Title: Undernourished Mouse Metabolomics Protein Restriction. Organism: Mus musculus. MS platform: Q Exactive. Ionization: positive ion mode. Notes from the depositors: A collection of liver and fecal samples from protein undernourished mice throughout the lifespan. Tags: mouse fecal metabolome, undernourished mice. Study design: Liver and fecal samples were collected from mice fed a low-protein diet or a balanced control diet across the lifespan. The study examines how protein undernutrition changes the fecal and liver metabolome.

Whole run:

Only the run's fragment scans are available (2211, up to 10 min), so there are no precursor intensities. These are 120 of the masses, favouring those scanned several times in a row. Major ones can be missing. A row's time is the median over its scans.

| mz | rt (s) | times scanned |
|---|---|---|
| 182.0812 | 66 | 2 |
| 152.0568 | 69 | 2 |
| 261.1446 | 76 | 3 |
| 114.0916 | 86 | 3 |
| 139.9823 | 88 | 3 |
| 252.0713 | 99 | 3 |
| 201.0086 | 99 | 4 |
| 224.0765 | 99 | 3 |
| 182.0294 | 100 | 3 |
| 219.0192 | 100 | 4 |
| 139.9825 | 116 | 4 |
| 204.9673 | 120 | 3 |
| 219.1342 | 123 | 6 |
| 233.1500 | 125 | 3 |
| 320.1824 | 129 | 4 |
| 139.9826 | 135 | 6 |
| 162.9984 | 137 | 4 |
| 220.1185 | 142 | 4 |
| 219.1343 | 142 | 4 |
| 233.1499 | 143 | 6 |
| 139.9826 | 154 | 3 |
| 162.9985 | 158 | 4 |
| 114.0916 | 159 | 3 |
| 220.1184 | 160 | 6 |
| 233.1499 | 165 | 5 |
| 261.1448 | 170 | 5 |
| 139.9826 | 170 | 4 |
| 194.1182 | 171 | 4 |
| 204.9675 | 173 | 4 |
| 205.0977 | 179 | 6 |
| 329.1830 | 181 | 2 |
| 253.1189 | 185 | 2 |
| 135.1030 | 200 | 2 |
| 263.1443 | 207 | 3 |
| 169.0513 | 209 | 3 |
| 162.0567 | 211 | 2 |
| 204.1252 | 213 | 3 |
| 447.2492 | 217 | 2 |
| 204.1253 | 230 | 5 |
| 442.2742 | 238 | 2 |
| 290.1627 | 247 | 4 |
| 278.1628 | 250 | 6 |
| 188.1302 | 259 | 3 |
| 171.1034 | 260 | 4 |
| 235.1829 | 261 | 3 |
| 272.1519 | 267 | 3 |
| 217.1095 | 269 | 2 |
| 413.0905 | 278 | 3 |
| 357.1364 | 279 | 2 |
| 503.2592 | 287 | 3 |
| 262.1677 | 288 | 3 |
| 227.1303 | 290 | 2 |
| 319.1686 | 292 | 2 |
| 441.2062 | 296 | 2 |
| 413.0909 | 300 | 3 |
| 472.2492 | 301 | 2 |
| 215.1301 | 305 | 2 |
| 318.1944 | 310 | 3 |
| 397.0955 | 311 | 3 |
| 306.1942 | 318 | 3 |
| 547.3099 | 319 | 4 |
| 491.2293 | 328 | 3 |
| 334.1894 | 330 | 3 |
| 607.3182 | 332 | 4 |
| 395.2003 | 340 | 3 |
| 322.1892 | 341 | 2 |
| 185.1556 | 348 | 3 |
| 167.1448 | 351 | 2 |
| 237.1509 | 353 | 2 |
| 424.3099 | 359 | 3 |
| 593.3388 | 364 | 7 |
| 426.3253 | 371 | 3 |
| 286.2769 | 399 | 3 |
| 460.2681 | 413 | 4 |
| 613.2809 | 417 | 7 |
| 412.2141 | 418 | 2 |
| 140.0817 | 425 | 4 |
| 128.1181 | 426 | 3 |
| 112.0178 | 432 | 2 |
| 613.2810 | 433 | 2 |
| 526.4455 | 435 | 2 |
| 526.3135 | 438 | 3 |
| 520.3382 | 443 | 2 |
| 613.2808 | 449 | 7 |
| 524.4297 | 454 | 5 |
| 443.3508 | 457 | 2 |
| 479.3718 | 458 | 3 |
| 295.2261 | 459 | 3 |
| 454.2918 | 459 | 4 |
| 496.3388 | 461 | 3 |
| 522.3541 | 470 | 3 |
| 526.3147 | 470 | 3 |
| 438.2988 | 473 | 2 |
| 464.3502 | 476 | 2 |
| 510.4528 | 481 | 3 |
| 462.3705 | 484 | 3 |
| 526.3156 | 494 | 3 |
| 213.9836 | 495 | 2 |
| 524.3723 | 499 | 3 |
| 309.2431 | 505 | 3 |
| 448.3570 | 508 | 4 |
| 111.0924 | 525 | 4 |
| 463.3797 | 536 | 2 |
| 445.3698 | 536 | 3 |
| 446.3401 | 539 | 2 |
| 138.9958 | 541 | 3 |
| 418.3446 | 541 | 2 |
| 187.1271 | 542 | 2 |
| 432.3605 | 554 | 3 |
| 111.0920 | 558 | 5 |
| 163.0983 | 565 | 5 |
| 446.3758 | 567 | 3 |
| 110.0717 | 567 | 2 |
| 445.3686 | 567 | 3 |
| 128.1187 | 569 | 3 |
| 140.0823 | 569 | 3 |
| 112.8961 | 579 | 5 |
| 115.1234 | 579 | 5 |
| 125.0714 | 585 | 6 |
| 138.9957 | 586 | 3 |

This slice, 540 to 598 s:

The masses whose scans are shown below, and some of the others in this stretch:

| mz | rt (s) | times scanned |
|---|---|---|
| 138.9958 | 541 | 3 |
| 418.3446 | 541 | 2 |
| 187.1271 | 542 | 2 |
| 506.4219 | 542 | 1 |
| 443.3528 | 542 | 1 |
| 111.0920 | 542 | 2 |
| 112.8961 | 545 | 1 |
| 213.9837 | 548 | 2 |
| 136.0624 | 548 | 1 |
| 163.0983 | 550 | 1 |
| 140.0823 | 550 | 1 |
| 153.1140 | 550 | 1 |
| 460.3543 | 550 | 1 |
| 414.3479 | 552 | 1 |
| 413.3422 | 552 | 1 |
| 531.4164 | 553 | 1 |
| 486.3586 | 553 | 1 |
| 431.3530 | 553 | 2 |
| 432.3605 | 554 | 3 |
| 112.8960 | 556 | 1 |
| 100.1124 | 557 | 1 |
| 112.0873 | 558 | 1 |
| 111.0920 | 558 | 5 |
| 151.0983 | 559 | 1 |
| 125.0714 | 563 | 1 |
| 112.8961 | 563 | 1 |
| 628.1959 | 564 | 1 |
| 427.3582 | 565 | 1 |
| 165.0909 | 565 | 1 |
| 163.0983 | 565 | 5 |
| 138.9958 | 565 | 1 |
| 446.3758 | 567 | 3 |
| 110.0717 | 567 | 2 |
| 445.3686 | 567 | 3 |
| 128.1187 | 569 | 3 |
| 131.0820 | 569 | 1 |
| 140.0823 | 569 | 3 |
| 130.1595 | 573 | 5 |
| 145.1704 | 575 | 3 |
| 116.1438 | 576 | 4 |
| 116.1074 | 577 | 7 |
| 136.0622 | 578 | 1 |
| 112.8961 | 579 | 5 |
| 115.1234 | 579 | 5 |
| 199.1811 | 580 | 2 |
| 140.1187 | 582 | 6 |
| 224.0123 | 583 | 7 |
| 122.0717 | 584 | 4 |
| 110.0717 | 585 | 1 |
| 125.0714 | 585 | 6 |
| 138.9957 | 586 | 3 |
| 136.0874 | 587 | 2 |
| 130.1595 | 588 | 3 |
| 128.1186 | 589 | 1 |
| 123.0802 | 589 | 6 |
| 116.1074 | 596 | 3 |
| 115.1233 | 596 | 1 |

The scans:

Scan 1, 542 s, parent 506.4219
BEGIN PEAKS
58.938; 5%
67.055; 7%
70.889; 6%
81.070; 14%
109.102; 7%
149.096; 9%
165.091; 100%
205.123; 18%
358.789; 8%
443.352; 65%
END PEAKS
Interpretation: Tentative composition C31H56NO4+.
Candidates for C31H52O4 [M+NH4]+, with the chance of each: CCOC(=O)C(C)CCCC(C)CCCC(C)CCCC1(C)CCc2c(C)c(O)c(C)c(C)c2O1 (in silico) (16%) | none of these (84%)
Peak assignments: 67.055 = C5H7+ | 81.070 = C6H9+ | 109.102 = C8H13+ | 149.096 = C10H13O+ | 165.091 = C10H13O2+ | 205.123 = C13H17O2+ | 443.352 = C29H47O3+

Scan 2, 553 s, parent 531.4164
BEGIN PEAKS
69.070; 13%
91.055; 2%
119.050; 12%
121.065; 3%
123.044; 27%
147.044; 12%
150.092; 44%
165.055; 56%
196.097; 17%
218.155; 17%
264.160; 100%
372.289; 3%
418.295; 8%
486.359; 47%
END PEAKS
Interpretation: Mass differences fit C2H7N to 486.359. Fragments with one fitting formula: 69.070 C5H9+. Formula: undetermined. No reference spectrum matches.

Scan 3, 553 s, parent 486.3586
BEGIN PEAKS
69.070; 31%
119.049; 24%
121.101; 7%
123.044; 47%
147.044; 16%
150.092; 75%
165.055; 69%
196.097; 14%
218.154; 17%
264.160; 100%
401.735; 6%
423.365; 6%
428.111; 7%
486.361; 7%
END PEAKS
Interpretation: Likely Melearoride A, CCCCCC1CCC(C)CCCCC(=O)N(C)C(Cc2ccc(OCC=C(C)C)cc2)C(=O)O1 (C30H47NO4, [M+H]+).
Candidates for C30H47NO4 [M+H]+, with the chance of each: Melearoride A, CCCCCC1CCC(C)CCCCC(=O)N(C)C(Cc2ccc(OCC=C(C)C)cc2)C(=O)O1 (73%) | none of these (27%)
Peak assignments: 69.070 = C5H9+ | 119.049 = C8H7O+ | 121.101 = C9H13+ | 123.044 = C7H7O2+ | 147.044 = C9H7O2+ | 150.092 = C9H12NO+ | 165.055 = C9H9O3+ | 196.097 = C10H14NO3+ | 218.154 = C14H20NO+ | 264.160 = C15H22NO3+ | 486.361 = C30H48NO4+ (precursor)

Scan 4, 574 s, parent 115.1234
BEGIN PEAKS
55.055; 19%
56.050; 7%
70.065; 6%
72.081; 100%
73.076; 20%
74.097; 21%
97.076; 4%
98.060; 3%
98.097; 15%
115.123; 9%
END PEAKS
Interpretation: C6H15N2+; most likely C6H14N2 as [M+H]+. No structure assigned.
Peak assignments: 55.055 = C4H7+ | 56.050 = C3H6N+ | 70.065 = C4H8N+ | 72.081 = C4H10N+ | 73.076 = C3H9N2+ | 74.097 = C4H12N+ | 98.097 = C6H12N+ | 115.123 = C6H15N2+ (precursor)

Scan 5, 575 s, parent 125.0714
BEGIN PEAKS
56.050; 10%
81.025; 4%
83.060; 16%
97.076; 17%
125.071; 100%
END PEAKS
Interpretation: C6H9N2O+; most likely C6H8N2O as [M+H]+. No structure assigned.
Peak assignments: 56.050 = C3H6N+ | 83.060 = C4H7N2+ | 97.076 = C5H9N2+ | 125.071 = C6H9N2O+ (precursor)

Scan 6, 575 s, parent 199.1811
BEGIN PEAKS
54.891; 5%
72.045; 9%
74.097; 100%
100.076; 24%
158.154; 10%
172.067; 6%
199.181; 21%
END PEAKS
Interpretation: C11H23N2O+; most likely C11H22N2O as [M+H]+. No structure assigned.
Candidates for C11H22N2O [M+H]+, with the chance of each: 3-cyclohexyl-1,1-diethylurea, CCN(CC)C(=O)NC1CCCCC1 (20%) | none of these (80%)
Peak assignments: 72.045 = C3H6NO+ | 74.097 = C4H12N+ | 100.076 = C5H10NO+ | 158.154 = C9H20NO+ | 199.181 = C11H23N2O+ (precursor)

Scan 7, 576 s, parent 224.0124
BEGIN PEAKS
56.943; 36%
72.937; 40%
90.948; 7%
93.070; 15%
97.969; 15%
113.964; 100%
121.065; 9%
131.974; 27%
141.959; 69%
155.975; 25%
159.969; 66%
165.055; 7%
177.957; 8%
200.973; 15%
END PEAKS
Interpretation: Likely inorganic or metal-containing ion.

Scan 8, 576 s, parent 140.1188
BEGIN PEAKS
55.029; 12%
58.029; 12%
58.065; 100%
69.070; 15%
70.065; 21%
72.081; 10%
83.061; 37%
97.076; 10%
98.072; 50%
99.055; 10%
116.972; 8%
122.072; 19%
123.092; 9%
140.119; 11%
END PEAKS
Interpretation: C7H14N3+; most likely C7H13N3 as [M+H]+. No structure assigned.
Candidates for C7H13N3 [M+H]+, with the chance of each: Triazabicyclodecene, C1CN=C2NCCCN2C1 (23%) | none of these (77%)
Peak assignments: 55.029 = C2H3N2+ | 58.065 = C3H8N+ | 69.070 = C5H9+ | 70.065 = C4H8N+ | 72.081 = C4H10N+ | 83.061 = C4H7N2+ | 97.076 = C5H9N2+ | 98.072 = C4H8N3+ | 123.092 = C7H11N2+ | 140.119 = C7H14N3+ (precursor)

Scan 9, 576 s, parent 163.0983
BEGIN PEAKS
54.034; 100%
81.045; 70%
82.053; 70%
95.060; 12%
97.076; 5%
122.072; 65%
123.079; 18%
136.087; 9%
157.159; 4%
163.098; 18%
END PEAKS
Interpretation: The ion is C8H11N4+.
Peak assignments: 54.034 = C3H4N+ | 81.045 = C4H5N2+ | 95.060 = C5H7N2+ | 97.076 = C5H9N2+ | 122.072 = C6H8N3+ | 136.087 = C7H10N3+ | 163.098 = C8H11N4+ (precursor)

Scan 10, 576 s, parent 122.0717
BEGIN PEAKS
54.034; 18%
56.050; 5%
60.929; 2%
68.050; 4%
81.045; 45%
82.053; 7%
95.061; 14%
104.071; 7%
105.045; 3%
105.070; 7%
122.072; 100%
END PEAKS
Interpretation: The ion is C6H8N3+. This scan alone may not settle the call.
Peak assignments: 54.034 = C3H4N+ | 56.050 = C3H6N+ | 68.050 = C4H6N+ | 81.045 = C4H5N2+ | 95.061 = C5H7N2+ | 105.045 = C6H5N2+ | 122.072 = C6H8N3+ (precursor)

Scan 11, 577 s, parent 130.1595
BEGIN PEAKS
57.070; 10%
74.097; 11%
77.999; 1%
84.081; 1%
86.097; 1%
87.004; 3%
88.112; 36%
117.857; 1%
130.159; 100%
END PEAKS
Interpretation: The ion is C8H20N+.
Peak assignments: 57.070 = C4H9+ | 74.097 = C4H12N+ | 88.112 = C5H14N+ | 130.159 = C8H20N+ (precursor)

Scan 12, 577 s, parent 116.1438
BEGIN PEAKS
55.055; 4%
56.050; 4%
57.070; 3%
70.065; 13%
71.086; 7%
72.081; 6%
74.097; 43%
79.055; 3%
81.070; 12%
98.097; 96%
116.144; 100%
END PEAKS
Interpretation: C7H18N+; most likely C7H17N as [M+H]+. No structure assigned.

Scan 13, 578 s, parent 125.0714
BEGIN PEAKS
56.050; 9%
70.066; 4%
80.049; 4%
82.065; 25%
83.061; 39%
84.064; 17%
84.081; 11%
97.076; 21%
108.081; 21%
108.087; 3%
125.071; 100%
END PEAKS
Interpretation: C6H9N2O+; most likely C6H8N2O as [M+H]+. No structure assigned.
Peak assignments: 56.050 = C3H6N+ | 70.066 = C4H8N+ | 80.049 = C5H6N+ | 82.065 = C5H8N+ | 83.061 = C4H7N2+ | 97.076 = C5H9N2+ | 125.071 = C6H9N2O+ (precursor)

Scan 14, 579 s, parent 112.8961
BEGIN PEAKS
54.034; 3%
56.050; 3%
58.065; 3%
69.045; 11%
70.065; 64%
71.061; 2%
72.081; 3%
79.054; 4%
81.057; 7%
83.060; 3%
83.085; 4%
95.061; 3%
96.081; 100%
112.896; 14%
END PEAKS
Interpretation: Formula: undetermined. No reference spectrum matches.

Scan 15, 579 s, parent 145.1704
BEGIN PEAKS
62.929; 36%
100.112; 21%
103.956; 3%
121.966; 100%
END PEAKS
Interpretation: C8H21N2+; most likely C8H20N2 as [M+H]+. No structure assigned. Some main peaks are unassigned, so the spectrum may be mixed.

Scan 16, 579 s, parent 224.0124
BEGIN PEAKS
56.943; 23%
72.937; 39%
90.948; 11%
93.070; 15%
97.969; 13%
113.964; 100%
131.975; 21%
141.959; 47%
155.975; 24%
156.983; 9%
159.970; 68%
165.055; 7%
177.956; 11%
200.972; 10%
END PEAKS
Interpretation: Likely inorganic or metal-containing ion.

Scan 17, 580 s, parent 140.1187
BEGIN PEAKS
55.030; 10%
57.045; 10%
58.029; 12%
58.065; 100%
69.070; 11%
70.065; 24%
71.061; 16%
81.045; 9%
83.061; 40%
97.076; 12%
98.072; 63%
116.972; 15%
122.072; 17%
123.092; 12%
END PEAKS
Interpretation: C7H14N3+; most likely C7H13N3 as [M+H]+. No structure assigned.
Candidates for C7H13N3 [M+H]+, with the chance of each: Triazabicyclodecene, C1CN=C2NCCCN2C1 (23%) | none of these (77%)
Peak assignments: 55.030 = C2H3N2+ | 57.045 = C2H5N2+ | 58.065 = C3H8N+ | 69.070 = C5H9+ | 70.065 = C4H8N+ | 71.061 = C3H7N2+ | 81.045 = C4H5N2+ | 83.061 = C4H7N2+ | 97.076 = C5H9N2+ | 98.072 = C4H8N3+ | 123.092 = C7H11N2+

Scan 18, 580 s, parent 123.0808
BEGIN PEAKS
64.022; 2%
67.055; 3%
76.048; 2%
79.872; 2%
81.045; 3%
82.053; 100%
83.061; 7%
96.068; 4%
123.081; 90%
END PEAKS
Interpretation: Tentative composition C8H11O+. This scan alone may not settle the call.

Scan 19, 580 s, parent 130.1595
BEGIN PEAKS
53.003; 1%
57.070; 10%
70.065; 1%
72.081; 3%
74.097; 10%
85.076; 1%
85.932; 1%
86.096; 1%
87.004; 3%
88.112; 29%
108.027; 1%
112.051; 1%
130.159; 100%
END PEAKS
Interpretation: The ion is C8H20N+.
Peak assignments: 57.070 = C4H9+ | 72.081 = C4H10N+ | 74.097 = C4H12N+ | 88.112 = C5H14N+ | 130.159 = C8H20N+ (precursor)

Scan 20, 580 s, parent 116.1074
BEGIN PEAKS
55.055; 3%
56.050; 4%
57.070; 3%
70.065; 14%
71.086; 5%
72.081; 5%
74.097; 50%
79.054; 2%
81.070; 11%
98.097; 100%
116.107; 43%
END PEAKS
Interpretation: The ion is C6H14NO+.
Peak assignments: 56.050 = C3H6N+ | 70.065 = C4H8N+ | 71.086 = C5H11+ | 72.081 = C4H10N+ | 74.097 = C4H12N+ | 81.070 = C6H9+ | 98.097 = C6H12N+ | 116.107 = C6H14NO+ (precursor)

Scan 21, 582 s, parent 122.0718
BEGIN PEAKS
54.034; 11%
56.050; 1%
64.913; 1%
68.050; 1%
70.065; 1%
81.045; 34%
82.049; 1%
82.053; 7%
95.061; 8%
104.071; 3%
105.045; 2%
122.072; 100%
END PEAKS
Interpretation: The ion is C6H8N3+.
Peak assignments: 54.034 = C3H4N+ | 68.050 = C4H6N+ | 81.045 = C4H5N2+ | 95.061 = C5H7N2+ | 105.045 = C6H5N2+ | 122.072 = C6H8N3+ (precursor)

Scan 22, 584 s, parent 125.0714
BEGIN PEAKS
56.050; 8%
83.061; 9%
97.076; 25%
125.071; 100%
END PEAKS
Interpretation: C6H9N2O+; most likely C6H8N2O as [M+H]+. No structure assigned.
Peak assignments: 56.050 = C3H6N+ | 83.061 = C4H7N2+ | 97.076 = C5H9N2+ | 125.071 = C6H9N2O+ (precursor)

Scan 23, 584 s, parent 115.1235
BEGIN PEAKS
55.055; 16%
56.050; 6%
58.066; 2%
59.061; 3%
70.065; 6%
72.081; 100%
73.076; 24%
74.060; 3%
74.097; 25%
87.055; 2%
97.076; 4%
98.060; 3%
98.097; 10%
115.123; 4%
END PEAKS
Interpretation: C6H15N2+; most likely C6H14N2 as [M+H]+. No structure assigned.
Peak assignments: 55.055 = C4H7+ | 56.050 = C3H6N+ | 70.065 = C4H8N+ | 72.081 = C4H10N+ | 73.076 = C3H9N2+ | 74.097 = C4H12N+ | 98.097 = C6H12N+ | 115.123 = C6H15N2+ (precursor)

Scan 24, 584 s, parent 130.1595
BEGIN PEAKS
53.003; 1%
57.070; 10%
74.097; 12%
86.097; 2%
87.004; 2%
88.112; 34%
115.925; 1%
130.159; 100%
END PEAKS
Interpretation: The ion is C8H20N+.
Peak assignments: 57.070 = C4H9+ | 74.097 = C4H12N+ | 86.097 = C5H12N+ | 88.112 = C5H14N+ | 130.159 = C8H20N+ (precursor)

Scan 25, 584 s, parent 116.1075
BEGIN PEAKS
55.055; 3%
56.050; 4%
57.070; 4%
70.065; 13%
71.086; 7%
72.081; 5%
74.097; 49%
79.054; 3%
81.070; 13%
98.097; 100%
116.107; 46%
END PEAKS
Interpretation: The ion is C6H14NO+.
Peak assignments: 56.050 = C3H6N+ | 57.070 = C4H9+ | 70.065 = C4H8N+ | 71.086 = C5H11+ | 72.081 = C4H10N+ | 74.097 = C4H12N+ | 81.070 = C6H9+ | 98.097 = C6H12N+ | 116.107 = C6H14NO+ (precursor)

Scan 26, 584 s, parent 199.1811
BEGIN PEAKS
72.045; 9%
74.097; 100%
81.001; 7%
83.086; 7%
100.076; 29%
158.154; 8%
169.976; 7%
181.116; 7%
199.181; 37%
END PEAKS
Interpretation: C11H23N2O+; most likely C11H22N2O as [M+H]+. No structure assigned.
Candidates for C11H22N2O [M+H]+, with the chance of each: 3-cyclohexyl-1,1-diethylurea, CCN(CC)C(=O)NC1CCCCC1 (20%) | none of these (80%)
Peak assignments: 72.045 = C3H6NO+ | 74.097 = C4H12N+ | 83.086 = C6H11+ | 100.076 = C5H10NO+ | 158.154 = C9H20NO+ | 199.181 = C11H23N2O+ (precursor)

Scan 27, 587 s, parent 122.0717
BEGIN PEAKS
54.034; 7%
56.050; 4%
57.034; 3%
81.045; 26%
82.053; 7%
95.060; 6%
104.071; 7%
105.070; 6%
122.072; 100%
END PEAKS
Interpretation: The ion is C6H8N3+.
Peak assignments: 54.034 = C3H4N+ | 56.050 = C3H6N+ | 81.045 = C4H5N2+ | 95.060 = C5H7N2+ | 122.072 = C6H8N3+ (precursor)

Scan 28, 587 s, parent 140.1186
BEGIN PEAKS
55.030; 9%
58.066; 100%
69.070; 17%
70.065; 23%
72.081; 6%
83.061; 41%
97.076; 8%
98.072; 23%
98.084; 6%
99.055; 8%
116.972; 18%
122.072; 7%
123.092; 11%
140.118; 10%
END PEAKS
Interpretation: C7H14N3+; most likely C7H13N3 as [M+H]+. No structure assigned.
Candidates for C7H13N3 [M+H]+, with the chance of each: Triazabicyclodecene, C1CN=C2NCCCN2C1 (23%) | none of these (77%)
Peak assignments: 55.030 = C2H3N2+ | 58.066 = C3H8N+ | 69.070 = C5H9+ | 70.065 = C4H8N+ | 72.081 = C4H10N+ | 83.061 = C4H7N2+ | 97.076 = C5H9N2+ | 98.072 = C4H8N3+ | 123.092 = C7H11N2+ | 140.118 = C7H14N3+ (precursor)

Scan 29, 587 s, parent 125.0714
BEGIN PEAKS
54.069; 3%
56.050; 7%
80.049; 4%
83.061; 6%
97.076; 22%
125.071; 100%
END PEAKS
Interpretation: C6H9N2O+; most likely C6H8N2O as [M+H]+. No structure assigned.
Candidates for C6H8N2O [M+H]+, with the chance of each: 3,5-dimethyl-1H-pyridazin-6-one, Cc1cc(C)c(=O)[nH]n1 (11%) | 3-ethenyl-2-methyl-4H-imidazol-5-one, C=CN1CC(=O)N=C1C (3%) | none of these (86%)
Peak assignments: 56.050 = C3H6N+ | 80.049 = C5H6N+ | 83.061 = C4H7N2+ | 97.076 = C5H9N2+ | 125.071 = C6H9N2O+ (precursor)

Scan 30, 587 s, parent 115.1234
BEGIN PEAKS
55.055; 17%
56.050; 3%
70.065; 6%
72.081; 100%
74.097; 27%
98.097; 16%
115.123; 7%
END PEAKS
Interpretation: C6H15N2+; most likely C6H14N2 as [M+H]+. No structure assigned.
Peak assignments: 55.055 = C4H7+ | 70.065 = C4H8N+ | 72.081 = C4H10N+ | 74.097 = C4H12N+ | 98.097 = C6H12N+ | 115.123 = C6H15N2+ (precursor)

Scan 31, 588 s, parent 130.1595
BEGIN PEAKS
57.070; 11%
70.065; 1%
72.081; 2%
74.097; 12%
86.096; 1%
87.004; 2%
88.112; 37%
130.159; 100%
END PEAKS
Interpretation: The ion is C8H20N+.
Peak assignments: 57.070 = C4H9+ | 72.081 = C4H10N+ | 74.097 = C4H12N+ | 88.112 = C5H14N+ | 130.159 = C8H20N+ (precursor)

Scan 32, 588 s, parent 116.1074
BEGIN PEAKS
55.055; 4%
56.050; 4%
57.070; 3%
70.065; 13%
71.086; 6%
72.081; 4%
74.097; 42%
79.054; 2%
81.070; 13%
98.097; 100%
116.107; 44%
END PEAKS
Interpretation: The ion is C6H14NO+.
Peak assignments: 56.050 = C3H6N+ | 70.065 = C4H8N+ | 71.086 = C5H11+ | 74.097 = C4H12N+ | 81.070 = C6H9+ | 98.097 = C6H12N+ | 116.107 = C6H14NO+ (precursor)

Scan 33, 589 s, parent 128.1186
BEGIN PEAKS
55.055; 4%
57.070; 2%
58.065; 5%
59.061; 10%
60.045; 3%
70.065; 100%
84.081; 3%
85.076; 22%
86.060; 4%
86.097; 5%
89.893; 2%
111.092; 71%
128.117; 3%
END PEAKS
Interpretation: C6H14N3+; most likely C6H13N3 as [M+H]+. No structure assigned.
Candidates for C6H13N3 [M+H]+, with the chance of each: 2-(2-methyl-4,5-dihydroimidazol-1-yl)ethanamine, CC1=NCCN1CCN (23%) | (2-methyl-1,4,5,6-tetrahydropyrimidin-6-yl)methanamine, CC1=NCCC(CN)N1 (6%) | 2,6-dimethyl-1,4,5,6-tetrahydropyrimidin-4-amine, CC1=NC(N)CC(C)N1 (4%) | none of these (67%)
Peak assignments: 58.065 = C3H8N+ | 59.061 = C2H7N2+ | 70.065 = C4H8N+ | 85.076 = C4H9N2+ | 86.097 = C5H12N+ | 111.092 = C6H11N2+ | 128.117 = C6H14N3+ (precursor)

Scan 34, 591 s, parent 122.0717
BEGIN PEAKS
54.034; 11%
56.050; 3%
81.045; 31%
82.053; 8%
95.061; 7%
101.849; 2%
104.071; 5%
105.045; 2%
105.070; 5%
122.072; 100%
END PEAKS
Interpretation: The ion is C6H8N3+.
Peak assignments: 54.034 = C3H4N+ | 56.050 = C3H6N+ | 81.045 = C4H5N2+ | 95.061 = C5H7N2+ | 105.045 = C6H5N2+ | 122.072 = C6H8N3+ (precursor)

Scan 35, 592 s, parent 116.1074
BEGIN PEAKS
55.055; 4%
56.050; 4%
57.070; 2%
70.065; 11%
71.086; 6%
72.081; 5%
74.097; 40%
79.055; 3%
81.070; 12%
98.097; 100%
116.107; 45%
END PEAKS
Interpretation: The ion is C6H14NO+.
Peak assignments: 70.065 = C4H8N+ | 71.086 = C5H11+ | 72.081 = C4H10N+ | 74.097 = C4H12N+ | 81.070 = C6H9+ | 98.097 = C6H12N+ | 116.107 = C6H14NO+ (precursor)

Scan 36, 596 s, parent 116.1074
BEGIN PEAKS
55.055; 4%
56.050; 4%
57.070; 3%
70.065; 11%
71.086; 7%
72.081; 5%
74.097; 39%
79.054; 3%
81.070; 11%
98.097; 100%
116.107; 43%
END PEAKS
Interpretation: The ion is C6H14NO+.
Peak assignments: 55.055 = C4H7+ | 70.065 = C4H8N+ | 71.086 = C5H11+ | 72.081 = C4H10N+ | 74.097 = C4H12N+ | 81.070 = C6H9+ | 98.097 = C6H12N+ | 116.107 = C6H14NO+ (precursor)

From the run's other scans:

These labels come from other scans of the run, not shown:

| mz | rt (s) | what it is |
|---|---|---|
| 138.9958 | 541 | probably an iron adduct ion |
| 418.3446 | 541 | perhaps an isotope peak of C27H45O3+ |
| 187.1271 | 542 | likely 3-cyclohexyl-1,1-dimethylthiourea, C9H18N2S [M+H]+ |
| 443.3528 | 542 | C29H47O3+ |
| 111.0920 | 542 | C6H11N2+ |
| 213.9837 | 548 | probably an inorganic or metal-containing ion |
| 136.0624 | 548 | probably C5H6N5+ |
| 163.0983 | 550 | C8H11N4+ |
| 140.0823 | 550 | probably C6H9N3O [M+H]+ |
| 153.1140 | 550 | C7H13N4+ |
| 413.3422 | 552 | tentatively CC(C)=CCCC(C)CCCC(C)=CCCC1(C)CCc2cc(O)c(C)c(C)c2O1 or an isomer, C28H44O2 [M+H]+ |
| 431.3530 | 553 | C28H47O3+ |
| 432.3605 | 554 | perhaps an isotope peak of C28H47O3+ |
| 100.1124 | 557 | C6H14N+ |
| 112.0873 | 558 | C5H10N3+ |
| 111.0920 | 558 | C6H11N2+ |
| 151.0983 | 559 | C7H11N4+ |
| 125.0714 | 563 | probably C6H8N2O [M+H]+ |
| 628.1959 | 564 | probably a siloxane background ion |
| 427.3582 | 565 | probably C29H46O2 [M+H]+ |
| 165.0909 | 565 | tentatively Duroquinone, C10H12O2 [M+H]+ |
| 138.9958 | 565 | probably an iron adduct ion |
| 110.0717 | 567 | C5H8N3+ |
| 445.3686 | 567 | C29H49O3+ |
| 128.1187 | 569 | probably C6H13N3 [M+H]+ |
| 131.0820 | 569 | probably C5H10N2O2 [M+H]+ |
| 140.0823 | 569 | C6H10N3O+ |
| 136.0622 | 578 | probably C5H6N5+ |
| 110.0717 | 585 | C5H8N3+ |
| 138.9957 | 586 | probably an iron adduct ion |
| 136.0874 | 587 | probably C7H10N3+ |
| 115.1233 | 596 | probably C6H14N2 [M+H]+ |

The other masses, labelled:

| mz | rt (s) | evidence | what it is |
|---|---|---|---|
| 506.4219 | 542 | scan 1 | tentatively C31H56NO4+ |
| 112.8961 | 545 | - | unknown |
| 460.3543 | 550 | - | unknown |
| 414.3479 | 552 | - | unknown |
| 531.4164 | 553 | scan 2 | unknown |
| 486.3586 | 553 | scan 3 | likely Melearoride A, C30H47NO4 [M+H]+ |
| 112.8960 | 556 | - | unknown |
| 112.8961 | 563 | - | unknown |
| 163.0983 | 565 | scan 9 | C8H11N4+ |
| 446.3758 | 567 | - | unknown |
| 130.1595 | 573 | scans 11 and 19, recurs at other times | C8H20N+ (perhaps background, or a peak's tail) |
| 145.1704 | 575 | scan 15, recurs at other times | probably C8H20N2 [M+H]+ (the spectrum may be mixed) (perhaps background, or a peak's tail) |
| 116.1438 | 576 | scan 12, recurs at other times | probably C7H17N [M+H]+ (perhaps background, or a peak's tail) |
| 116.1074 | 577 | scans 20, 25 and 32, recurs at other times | C6H14NO+ (perhaps background, or a peak's tail) |
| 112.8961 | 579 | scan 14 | unknown |
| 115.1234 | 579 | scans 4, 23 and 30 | probably C6H14N2 [M+H]+ |
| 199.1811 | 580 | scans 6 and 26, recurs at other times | probably C11H22N2O [M+H]+ (perhaps background, or a peak's tail) |
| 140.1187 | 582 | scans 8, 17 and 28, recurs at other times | probably C7H13N3 [M+H]+ (perhaps background, or a peak's tail) |
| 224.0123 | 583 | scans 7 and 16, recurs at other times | probably an inorganic or metal-containing ion (perhaps background, or a peak's tail) |
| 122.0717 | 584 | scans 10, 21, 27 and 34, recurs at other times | probably C6H8N3+ (perhaps background, or a peak's tail) |
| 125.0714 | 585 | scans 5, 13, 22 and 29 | probably C6H8N2O [M+H]+ |
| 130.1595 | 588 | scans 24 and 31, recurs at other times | C8H20N+ (perhaps background, or a peak's tail) |
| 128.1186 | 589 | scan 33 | probably C6H13N3 [M+H]+ |
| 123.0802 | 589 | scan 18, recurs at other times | tentatively C8H11O+ (perhaps background, or a peak's tail) |
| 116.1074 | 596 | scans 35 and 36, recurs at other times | C6H14NO+ (perhaps background, or a peak's tail) |